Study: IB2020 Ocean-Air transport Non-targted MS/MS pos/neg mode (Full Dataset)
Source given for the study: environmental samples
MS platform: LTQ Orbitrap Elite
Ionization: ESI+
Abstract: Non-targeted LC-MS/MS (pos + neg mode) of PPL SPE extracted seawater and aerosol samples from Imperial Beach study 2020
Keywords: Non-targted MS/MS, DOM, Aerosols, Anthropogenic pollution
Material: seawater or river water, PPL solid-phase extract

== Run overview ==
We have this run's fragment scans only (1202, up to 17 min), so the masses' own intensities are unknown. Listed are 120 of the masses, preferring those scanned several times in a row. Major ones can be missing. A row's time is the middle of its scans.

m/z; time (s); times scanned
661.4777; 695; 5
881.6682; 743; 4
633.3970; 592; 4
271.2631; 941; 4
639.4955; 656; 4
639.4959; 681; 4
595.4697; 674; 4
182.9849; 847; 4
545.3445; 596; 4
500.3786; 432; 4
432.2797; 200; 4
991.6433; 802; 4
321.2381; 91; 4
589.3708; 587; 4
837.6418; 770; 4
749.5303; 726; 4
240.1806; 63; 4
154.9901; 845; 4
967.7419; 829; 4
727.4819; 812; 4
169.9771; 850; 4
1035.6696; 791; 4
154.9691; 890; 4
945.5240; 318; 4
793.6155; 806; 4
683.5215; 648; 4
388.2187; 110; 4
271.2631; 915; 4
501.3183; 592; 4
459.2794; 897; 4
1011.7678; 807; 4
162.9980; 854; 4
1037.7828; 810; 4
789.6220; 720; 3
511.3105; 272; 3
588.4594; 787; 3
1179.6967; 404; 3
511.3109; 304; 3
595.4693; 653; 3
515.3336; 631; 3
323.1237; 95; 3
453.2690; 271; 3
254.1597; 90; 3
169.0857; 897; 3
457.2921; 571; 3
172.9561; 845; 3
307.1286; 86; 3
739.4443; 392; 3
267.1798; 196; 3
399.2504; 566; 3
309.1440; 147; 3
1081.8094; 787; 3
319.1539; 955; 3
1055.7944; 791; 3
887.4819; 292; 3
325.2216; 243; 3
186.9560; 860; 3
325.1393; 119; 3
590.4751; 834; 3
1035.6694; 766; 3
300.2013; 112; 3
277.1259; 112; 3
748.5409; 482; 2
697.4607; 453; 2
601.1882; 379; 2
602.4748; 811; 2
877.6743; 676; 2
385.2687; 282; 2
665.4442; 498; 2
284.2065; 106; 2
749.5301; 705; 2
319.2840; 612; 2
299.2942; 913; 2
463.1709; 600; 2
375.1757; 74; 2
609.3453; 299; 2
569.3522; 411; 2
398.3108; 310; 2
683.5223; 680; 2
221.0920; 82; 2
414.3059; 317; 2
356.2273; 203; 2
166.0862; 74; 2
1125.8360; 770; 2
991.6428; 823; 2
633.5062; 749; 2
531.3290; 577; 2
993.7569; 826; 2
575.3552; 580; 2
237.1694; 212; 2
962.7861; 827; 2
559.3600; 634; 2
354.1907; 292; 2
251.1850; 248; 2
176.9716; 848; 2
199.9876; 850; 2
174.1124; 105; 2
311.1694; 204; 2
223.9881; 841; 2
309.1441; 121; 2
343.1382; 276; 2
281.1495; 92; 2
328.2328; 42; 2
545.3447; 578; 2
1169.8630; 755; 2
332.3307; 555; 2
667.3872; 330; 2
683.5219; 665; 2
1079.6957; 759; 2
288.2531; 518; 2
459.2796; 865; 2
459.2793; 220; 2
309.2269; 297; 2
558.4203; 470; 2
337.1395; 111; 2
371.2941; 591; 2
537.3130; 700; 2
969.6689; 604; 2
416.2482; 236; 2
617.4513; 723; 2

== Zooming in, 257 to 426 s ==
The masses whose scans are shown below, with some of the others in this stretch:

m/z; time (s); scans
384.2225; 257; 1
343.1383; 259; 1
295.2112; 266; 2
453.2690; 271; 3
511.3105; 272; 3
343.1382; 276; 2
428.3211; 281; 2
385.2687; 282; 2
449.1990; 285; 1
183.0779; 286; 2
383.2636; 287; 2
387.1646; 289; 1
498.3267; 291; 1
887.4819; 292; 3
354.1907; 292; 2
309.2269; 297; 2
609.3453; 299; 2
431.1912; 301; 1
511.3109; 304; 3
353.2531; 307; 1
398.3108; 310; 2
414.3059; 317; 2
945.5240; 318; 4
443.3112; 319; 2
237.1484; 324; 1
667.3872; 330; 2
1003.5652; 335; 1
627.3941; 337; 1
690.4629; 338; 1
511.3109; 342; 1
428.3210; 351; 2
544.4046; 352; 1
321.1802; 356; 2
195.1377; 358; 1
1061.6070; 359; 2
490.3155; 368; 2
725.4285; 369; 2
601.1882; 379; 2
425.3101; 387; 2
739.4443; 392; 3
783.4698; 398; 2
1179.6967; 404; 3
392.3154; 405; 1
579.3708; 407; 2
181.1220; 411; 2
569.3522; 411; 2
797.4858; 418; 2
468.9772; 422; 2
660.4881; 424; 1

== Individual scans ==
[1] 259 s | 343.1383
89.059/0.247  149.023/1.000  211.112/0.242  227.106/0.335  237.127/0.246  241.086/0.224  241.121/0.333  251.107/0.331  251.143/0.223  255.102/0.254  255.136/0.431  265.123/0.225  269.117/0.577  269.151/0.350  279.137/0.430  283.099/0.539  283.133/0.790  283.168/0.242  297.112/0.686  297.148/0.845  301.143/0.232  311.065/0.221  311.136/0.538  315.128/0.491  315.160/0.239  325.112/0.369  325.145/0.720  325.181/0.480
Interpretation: Tentative composition C16H23O8+. This ion alone may not settle the call.

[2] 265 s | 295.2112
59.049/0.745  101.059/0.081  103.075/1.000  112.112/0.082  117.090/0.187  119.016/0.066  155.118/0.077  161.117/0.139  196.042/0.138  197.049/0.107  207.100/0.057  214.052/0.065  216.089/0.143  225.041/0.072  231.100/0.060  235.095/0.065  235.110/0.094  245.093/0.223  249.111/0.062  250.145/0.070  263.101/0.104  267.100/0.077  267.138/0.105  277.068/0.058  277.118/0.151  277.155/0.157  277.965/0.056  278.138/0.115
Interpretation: C14H31O6+; most likely C14H30O6 as [M+H]+. No structure assigned. Likely class: Organooxygen compounds.
Annotated peaks: 59.049 C3H7O+ | 101.059 C5H9O2+ | 103.075 C5H11O2+ | 117.090 C6H13O2+ | 161.117 C8H17O3+

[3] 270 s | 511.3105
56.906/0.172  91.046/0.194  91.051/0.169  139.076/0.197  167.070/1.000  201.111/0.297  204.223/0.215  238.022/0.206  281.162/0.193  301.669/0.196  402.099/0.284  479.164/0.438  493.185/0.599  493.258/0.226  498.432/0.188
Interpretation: Tentative composition C24H47O11+. A better scan would help confirm this.

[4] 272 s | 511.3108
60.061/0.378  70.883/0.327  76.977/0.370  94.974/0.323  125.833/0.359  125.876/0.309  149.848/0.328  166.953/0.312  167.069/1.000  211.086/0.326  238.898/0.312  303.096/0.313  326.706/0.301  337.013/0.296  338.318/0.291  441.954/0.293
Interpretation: Tentative composition C24H47O11+. A better scan would help confirm this.

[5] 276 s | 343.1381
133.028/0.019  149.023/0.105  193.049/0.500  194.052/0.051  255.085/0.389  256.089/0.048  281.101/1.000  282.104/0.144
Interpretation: C16H23O8+; most likely C16H22O8 as [M+H]+. No structure assigned. Likely class: Benzene and substituted derivatives.
Annotated peaks: 149.023 C8H5O3+ | 193.049 C10H9O4+ | 255.085 C12H15O6+ (C4H8O2 lost) | 281.101 C14H17O6+ (C2H6O2 lost)
Possible structures for C16H22O8 [M+H]+ (probability): bis[2-(2-hydroxyethoxy)ethyl] benzene-1,3-dicarboxylate, O=C(OCCOCCO)c1cccc(C(=O)OCCOCCO)c1, p=11% | bis[2-(2-hydroxyethoxy)ethyl] benzene-1,4-dicarboxylate, O=C(OCCOCCO)c1ccc(C(=O)OCCOCCO)cc1, p=10% | none of these, p=79%

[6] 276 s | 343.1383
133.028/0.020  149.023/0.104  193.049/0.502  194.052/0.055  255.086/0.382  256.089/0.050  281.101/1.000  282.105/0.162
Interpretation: C16H23O8+; most likely C16H22O8 as [M+H]+. No structure assigned. Likely class: Benzene and substituted derivatives.
Annotated peaks: 149.023 C8H5O3+ | 193.049 C10H9O4+ | 255.086 C12H15O6+ (C4H8O2 lost) | 281.101 C14H17O6+ (C2H6O2 lost)
Possible structures for C16H22O8 [M+H]+ (probability): bis[2-(2-hydroxyethoxy)ethyl] benzene-1,3-dicarboxylate, O=C(OCCOCCO)c1cccc(C(=O)OCCOCCO)c1, p=11% | bis[2-(2-hydroxyethoxy)ethyl] benzene-1,4-dicarboxylate, O=C(OCCOCCO)c1ccc(C(=O)OCCOCCO)cc1, p=10% | none of these, p=79%

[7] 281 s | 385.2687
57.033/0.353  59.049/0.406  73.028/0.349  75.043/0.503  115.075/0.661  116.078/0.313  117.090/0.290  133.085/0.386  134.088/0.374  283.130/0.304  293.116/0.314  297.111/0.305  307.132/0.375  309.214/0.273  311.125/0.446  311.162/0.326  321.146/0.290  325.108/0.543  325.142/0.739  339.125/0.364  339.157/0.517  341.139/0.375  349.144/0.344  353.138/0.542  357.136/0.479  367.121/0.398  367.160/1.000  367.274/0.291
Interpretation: Low-mass fragments fit 133.085 C6H13O3+, 117.090 C6H13O2+, 115.075 C6H11O2+, 75.043 C3H7O2+, 73.028 C3H5O2+, 59.049 C3H7O+, 57.033 C3H5O+.

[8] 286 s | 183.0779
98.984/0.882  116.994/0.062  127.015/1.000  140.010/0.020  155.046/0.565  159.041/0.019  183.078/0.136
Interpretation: C6H15O4P, seen as [M+H]+; assigned to Triethyl phosphate, CCOP(=O)(OCC)OCC. Likely class: Organic phosphoric acids and derivatives.
Annotated peaks: 98.984 H4O4P+ (C6H12 lost) | 127.015 C2H8O4P+ (C4H8 lost) | 155.046 C4H12O4P+ (C2H4 lost) | 183.078 precursor
Possible structures for C6H15O4P [M+H]+ (probability): Triethyl phosphate, CCOP(=O)(OCC)OCC, p=97% | none of these, p=3%

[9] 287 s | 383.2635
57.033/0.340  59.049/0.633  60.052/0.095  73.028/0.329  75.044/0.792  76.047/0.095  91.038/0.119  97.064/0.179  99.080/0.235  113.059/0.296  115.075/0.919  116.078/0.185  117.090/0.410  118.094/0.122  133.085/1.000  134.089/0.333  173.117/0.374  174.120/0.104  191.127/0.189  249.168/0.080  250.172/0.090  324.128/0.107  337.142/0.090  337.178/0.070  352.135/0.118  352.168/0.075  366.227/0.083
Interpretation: [M+H]+ of C18H38O8; a weak lead is CC(O)COC(C)COCC(COCC(C)OC(C)CO)OCC(C)O or something close to it. Likely class: Organooxygen compounds.
Annotated peaks: 57.033 C3H5O+ | 59.049 C3H7O+ | 73.028 C3H5O2+ | 75.044 C3H7O2+ | 91.038 C3H7O3+ | 97.064 C6H9O+ | 99.080 C6H11O+ | 113.059 C6H9O2+ | 115.075 C6H11O2+ | 117.090 C6H13O2+ | 133.085 C6H13O3+ | 173.117 C9H17O3+ | 191.127 C9H19O4+ | 249.168 C12H25O5+

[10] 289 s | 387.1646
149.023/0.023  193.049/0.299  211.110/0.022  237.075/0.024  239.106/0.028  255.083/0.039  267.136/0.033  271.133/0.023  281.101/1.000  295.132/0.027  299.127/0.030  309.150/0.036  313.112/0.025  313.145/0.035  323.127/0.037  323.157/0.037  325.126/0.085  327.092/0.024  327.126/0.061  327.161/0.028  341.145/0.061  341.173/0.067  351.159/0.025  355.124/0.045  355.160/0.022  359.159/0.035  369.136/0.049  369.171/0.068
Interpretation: Tentative composition C18H27O9+.
Annotated peaks: 193.049 C10H9O4+ | 281.101 C14H17O6+ | 325.126 C16H21O7+ (C2H6O2 lost)
Possible structures for C18H26O9 [M+H]+ (probability): O=C(OCCOCCO)c1ccccc1C(=O)OCCOCCOCCO, p=15% | CC(CCCOc1cc(OCC(=O)O)cc(C(=O)O)c1)OC(C)C(O)CO, p=12% | none of these, p=73%

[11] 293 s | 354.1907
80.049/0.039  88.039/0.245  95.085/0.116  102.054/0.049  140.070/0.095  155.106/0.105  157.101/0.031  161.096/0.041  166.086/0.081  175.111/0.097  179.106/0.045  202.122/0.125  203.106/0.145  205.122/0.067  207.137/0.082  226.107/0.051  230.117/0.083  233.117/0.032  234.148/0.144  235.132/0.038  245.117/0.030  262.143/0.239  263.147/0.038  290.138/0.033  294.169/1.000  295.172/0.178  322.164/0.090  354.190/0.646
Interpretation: C18H28NO6+; most likely C18H27NO6 as [M+H]+. No structure assigned.
Annotated peaks: 88.039 C3H6NO2+ | 95.085 C7H11+ | 102.054 C4H8NO2+ | 140.070 C7H10NO2+ | 155.106 C9H15O2+ | 161.096 C11H13O+ | 166.086 C9H12NO2+ | 175.111 C12H15O+ | 179.106 C11H15O2+ | 202.122 C13H16NO+ | 203.106 C13H15O2+ | 205.122 C13H17O2+ | 207.137 C13H19O2+ | 226.107 C11H16NO4+ | 234.148 C14H20NO2+ | 262.143 C15H20NO3+ (C3H8O3 lost) | 294.169 C16H24NO4+ (C2H4O2 lost) | 322.164 C17H24NO5+ (CH4O lost) | 354.190 precursor
Possible structures for C18H27NO6 [M+H]+ (probability): COC(=O)CC1C(C(C)=CC=CC(C)C(=O)OC)CNC1C(=O)OC (in silico), p=14% | none of these, p=86%

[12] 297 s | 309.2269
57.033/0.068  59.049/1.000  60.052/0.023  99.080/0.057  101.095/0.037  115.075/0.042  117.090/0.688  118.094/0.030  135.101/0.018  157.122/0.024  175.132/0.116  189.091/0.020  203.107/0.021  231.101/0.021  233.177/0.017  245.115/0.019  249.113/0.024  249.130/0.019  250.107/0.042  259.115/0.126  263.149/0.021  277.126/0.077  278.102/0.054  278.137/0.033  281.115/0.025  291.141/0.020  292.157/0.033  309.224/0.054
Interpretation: C15H33O6+; most likely C15H32O6 as [M+H]+. No structure assigned. Likely class: Organooxygen compounds.
Annotated peaks: 57.033 C3H5O+ | 59.049 C3H7O+ | 99.080 C6H11O+ | 115.075 C6H11O2+ | 117.090 C6H13O2+ | 175.132 C9H19O3+ | 309.224 precursor

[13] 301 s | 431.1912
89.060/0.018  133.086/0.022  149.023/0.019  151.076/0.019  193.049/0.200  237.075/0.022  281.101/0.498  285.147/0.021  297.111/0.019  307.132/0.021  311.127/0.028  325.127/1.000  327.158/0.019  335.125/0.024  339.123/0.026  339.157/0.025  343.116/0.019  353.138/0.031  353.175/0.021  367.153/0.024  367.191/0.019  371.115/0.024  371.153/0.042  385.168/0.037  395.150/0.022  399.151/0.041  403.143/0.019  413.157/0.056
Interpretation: [M+H]+ of C20H30O10; a weak lead is O=C(OCCOCCOCCO)c1ccc(C(=O)OCCOCCOCCO)cc1 or something close to it. Likely class: Benzene and substituted derivatives.
Annotated peaks: 193.049 C10H9O4+ | 281.101 C14H17O6+ | 325.127 C16H21O7+
Possible structures for C20H30O10 [M+H]+ (probability): O=C(OCCOCCOCCO)c1ccc(C(=O)OCCOCCOCCO)cc1, p=41% | O=C(OCCOCCOCCO)c1cccc(C(=O)OCCOCCOCCO)c1 (in silico), p=4% | none of these, p=55%

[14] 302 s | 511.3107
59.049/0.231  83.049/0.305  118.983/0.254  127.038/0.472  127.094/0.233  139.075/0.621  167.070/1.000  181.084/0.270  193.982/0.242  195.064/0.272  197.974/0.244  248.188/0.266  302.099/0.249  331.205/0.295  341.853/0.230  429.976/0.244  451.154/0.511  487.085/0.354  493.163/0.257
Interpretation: Low-mass fragments fit 167.070 C9H11O3+, 127.038 C6H7O3+, 83.049 C5H7O+, 59.049 C3H7O+.

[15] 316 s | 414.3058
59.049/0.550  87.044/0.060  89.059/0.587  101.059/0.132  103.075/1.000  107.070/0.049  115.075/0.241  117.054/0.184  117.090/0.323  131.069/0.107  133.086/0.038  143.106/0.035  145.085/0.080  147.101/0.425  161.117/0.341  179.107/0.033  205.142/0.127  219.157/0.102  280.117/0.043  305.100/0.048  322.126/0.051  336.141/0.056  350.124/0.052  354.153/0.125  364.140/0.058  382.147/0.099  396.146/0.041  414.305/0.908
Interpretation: C19H44NO8+; most likely C19H40O8 as [M+NH4]+. No structure assigned. Likely class: Organooxygen compounds.
Annotated peaks: 59.049 C3H7O+ | 87.044 C4H7O2+ | 89.059 C4H9O2+ | 101.059 C5H9O2+ | 103.075 C5H11O2+ | 107.070 C4H11O3+ | 115.075 C6H11O2+ | 117.054 C5H9O3+ | 117.090 C6H13O2+ | 131.069 C6H11O3+ | 145.085 C7H13O3+ | 147.101 C7H15O3+ | 161.117 C8H17O3+ | 205.142 C10H21O4+ | 414.305 precursor
Possible structures for C19H40O8 [M+NH4]+ (probability): CC(CO)OCC(C)OCC(C)OCC(C)OCC(C)OCCOCCO (in silico), p=8% | CC(O)COC(C)COC(C)COC(C)COC(C)COCCOCCO (in silico), p=3% | none of these, p=89%

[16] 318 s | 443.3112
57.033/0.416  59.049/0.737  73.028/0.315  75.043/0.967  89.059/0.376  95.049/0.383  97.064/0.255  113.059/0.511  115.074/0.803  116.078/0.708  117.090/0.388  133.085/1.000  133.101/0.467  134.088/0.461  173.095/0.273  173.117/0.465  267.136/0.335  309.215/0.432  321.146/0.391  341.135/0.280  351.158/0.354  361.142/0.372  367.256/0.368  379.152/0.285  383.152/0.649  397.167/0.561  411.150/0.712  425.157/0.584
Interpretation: Candidate ion formulas, none certain: C23H43N2O6+, score 0.23. Low-mass fragments fit 173.117 C9H17O3+, 173.095 C12H13O+, 133.101 C10H13+, 133.085 C6H13O3+, 115.074 C6H11O2+, 113.059 C6H9O2+, 95.049 C6H7O+, 89.059 C4H9O2+, 75.043 C3H7O2+, 73.028 C3H5O2+, 59.049 C3H7O+, 57.033 C3H5O+.

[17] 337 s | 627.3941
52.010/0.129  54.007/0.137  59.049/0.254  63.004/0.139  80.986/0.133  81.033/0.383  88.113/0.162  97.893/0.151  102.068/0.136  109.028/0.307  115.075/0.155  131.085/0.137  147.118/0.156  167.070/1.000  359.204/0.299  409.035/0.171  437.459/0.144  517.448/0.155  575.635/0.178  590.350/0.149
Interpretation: Low-mass fragments fit 167.070 C9H11O3+, 131.085 C10H11+, 115.075 C6H11O2+, 109.028 C6H5O2+, 81.033 C5H5O+, 59.049 C3H7O+.

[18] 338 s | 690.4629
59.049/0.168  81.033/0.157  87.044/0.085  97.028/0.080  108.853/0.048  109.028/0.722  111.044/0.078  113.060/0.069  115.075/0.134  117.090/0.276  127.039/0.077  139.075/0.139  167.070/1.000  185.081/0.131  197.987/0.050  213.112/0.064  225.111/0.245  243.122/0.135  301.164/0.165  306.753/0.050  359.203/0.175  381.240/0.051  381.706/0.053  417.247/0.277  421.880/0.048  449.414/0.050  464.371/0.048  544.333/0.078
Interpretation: Tentative composition C32H68NO14+. This ion alone may not settle the call.
Annotated peaks: 59.049 C3H7O+ | 81.033 C5H5O+ | 87.044 C4H7O2+ | 97.028 C5H5O2+ | 109.028 C6H5O2+ | 111.044 C6H7O2+ | 113.060 C6H9O2+ | 115.075 C6H11O2+ | 117.090 C6H13O2+ | 127.039 C6H7O3+ | 139.075 C8H11O2+ | 167.070 C9H11O3+ | 197.987 C3H4NO9+ | 213.112 C11H17O4+ | 225.111 C12H17O4+ | 243.122 C12H19O5+ | 301.164 C15H25O6+

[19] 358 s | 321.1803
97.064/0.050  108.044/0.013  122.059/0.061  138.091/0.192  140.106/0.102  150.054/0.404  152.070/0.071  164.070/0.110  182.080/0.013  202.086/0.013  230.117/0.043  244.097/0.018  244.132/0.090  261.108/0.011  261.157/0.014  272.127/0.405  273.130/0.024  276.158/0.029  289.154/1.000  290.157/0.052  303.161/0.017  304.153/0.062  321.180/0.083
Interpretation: Composition C17H25N2O4+; not identified further.
Annotated peaks: 97.064 C6H9O+ | 122.059 C7H8NO+ | 138.091 C8H12NO+ | 140.106 C8H14NO+ | 150.054 C8H8NO2+ | 152.070 C8H10NO2+ | 164.070 C9H10NO2+ | 230.117 C14H16NO2+ (C3H9NO2 lost) | 244.132 C15H18NO2+ (C2H7NO2 lost) | 272.127 C16H18NO3+ | 289.154 C16H21N2O3+ (CH4O lost) | 304.153 C17H22NO4+ (NH3 lost) | 321.180 precursor

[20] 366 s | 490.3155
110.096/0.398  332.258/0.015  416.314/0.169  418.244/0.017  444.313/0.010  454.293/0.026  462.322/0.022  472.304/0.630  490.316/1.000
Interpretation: Composition C28H44NO6+; not identified further.
Annotated peaks: 110.096 C7H12N+ | 416.314 C26H42NO3+ (C2H2O3 lost) | 454.293 C28H40NO4+ (2 H2O lost) | 472.304 C28H42NO5+ (H2O lost) | 490.316 precursor
Possible structures for C28H43NO6 [M+H]+ (probability): Borrelidin, CC1CC(C)CC(C)C(O)C(C#N)=CC=CCC(C2CCCC2C(=O)O)OC(=O)CC(O)C(C)C1, p=14% | none of these, p=86%

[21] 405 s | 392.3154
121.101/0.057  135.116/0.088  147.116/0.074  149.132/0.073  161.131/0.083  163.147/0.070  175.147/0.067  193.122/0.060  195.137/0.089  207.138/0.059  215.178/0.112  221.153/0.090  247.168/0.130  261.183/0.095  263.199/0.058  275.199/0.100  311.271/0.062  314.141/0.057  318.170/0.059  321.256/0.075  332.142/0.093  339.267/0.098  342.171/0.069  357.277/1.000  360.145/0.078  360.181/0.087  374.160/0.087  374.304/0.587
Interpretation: C24H42NO3+; most likely C24H41NO3 as [M+H]+. No structure assigned. Likely class: Steroids and steroid derivatives.
Annotated peaks: 121.101 C9H13+ | 135.116 C10H15+ | 147.116 C11H15+ | 149.132 C11H17+ | 161.131 C12H17+ | 163.147 C12H19+ | 175.147 C13H19+ | 193.122 C12H17O2+ | 195.137 C12H19O2+ | 207.138 C13H19O2+ | 215.178 C16H23+ | 221.153 C14H21O2+ | 247.168 C16H23O2+ | 261.183 C17H25O2+ | 263.199 C17H27O2+ | 275.199 C18H27O2+ | 311.271 C23H35+ | 321.256 C24H33+ | 339.267 C24H35O+ (2 H2O + NH3 lost) | 357.277 C24H37O2+ (H2O + NH3 lost) | 374.304 C24H40NO2+ (H2O lost)
Possible structures for C24H41NO3 [M+H]+ (probability): CC(CCC(=O)O)C1CCC2C3C(O)CC4CC(N)CCC4(C)C3CCC12C, p=11% | CC(CCC(=O)O)C1CCC2C3CCC4CC(N)CCC4(C)C3CC(O)C12C, p=8% | none of these, p=81%

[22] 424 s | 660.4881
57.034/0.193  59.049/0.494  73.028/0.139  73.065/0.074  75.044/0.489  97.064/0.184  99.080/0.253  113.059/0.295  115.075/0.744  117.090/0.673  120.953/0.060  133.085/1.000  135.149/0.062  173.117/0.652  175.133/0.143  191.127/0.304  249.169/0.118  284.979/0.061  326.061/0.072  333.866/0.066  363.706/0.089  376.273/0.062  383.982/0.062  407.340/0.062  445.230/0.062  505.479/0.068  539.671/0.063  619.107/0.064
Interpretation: C32H70NO12+; most likely C32H66O12 as [M+NH4]+. No structure assigned.
Annotated peaks: 57.034 C3H5O+ | 59.049 C3H7O+ | 73.028 C3H5O2+ | 73.065 C4H9O+ | 75.044 C3H7O2+ | 97.064 C6H9O+ | 99.080 C6H11O+ | 113.059 C6H9O2+ | 115.075 C6H11O2+ | 117.090 C6H13O2+ | 133.085 C6H13O3+ | 173.117 C9H17O3+ | 191.127 C9H19O4+ | 249.169 C12H25O5+

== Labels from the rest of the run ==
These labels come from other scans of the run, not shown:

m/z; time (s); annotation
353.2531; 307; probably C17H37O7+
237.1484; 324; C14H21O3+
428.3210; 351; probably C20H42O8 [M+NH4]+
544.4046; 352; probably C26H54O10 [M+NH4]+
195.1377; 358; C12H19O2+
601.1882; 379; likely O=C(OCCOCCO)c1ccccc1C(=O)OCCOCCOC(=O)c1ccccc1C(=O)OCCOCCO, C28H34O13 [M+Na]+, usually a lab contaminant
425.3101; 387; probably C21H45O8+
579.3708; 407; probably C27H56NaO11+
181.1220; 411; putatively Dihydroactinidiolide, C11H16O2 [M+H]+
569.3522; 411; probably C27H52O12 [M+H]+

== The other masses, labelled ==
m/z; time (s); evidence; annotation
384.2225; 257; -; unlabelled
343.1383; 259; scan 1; tentatively C16H23O8+
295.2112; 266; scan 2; probably C14H30O6 [M+H]+
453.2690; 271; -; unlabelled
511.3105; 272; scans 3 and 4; tentatively C24H47O11+
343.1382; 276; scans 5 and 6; probably C16H22O8 [M+H]+
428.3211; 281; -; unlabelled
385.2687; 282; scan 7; unlabelled
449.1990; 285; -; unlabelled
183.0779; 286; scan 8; Triethyl phosphate, C6H15O4P [M+H]+, usually a lab contaminant
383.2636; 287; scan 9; tentatively CC(O)COC(C)COCC(COCC(C)OC(C)CO)OCC(C)O or an isomer, C18H38O8 [M+H]+, usually a lab contaminant
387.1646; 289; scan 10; tentatively C18H27O9+
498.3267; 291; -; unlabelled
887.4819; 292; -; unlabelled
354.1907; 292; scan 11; probably C18H27NO6 [M+H]+
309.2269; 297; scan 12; probably C15H32O6 [M+H]+
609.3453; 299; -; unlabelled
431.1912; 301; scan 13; tentatively O=C(OCCOCCOCCO)c1ccc(C(=O)OCCOCCOCCO)cc1 or an isomer, C20H30O10 [M+H]+, usually a lab contaminant
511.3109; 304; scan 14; unlabelled
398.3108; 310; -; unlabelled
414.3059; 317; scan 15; probably C19H40O8 [M+NH4]+
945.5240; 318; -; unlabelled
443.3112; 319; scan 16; unlabelled
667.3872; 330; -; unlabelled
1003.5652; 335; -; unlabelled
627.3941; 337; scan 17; unlabelled
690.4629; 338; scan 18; tentatively C32H68NO14+
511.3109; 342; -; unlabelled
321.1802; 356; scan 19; C17H25N2O4+
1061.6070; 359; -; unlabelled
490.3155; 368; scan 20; C28H44NO6+
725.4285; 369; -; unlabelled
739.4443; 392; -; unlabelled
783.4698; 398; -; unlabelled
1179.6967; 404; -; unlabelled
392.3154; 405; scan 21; probably C24H41NO3 [M+H]+
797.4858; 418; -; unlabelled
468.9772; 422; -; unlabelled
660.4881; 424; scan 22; probably C32H66O12 [M+NH4]+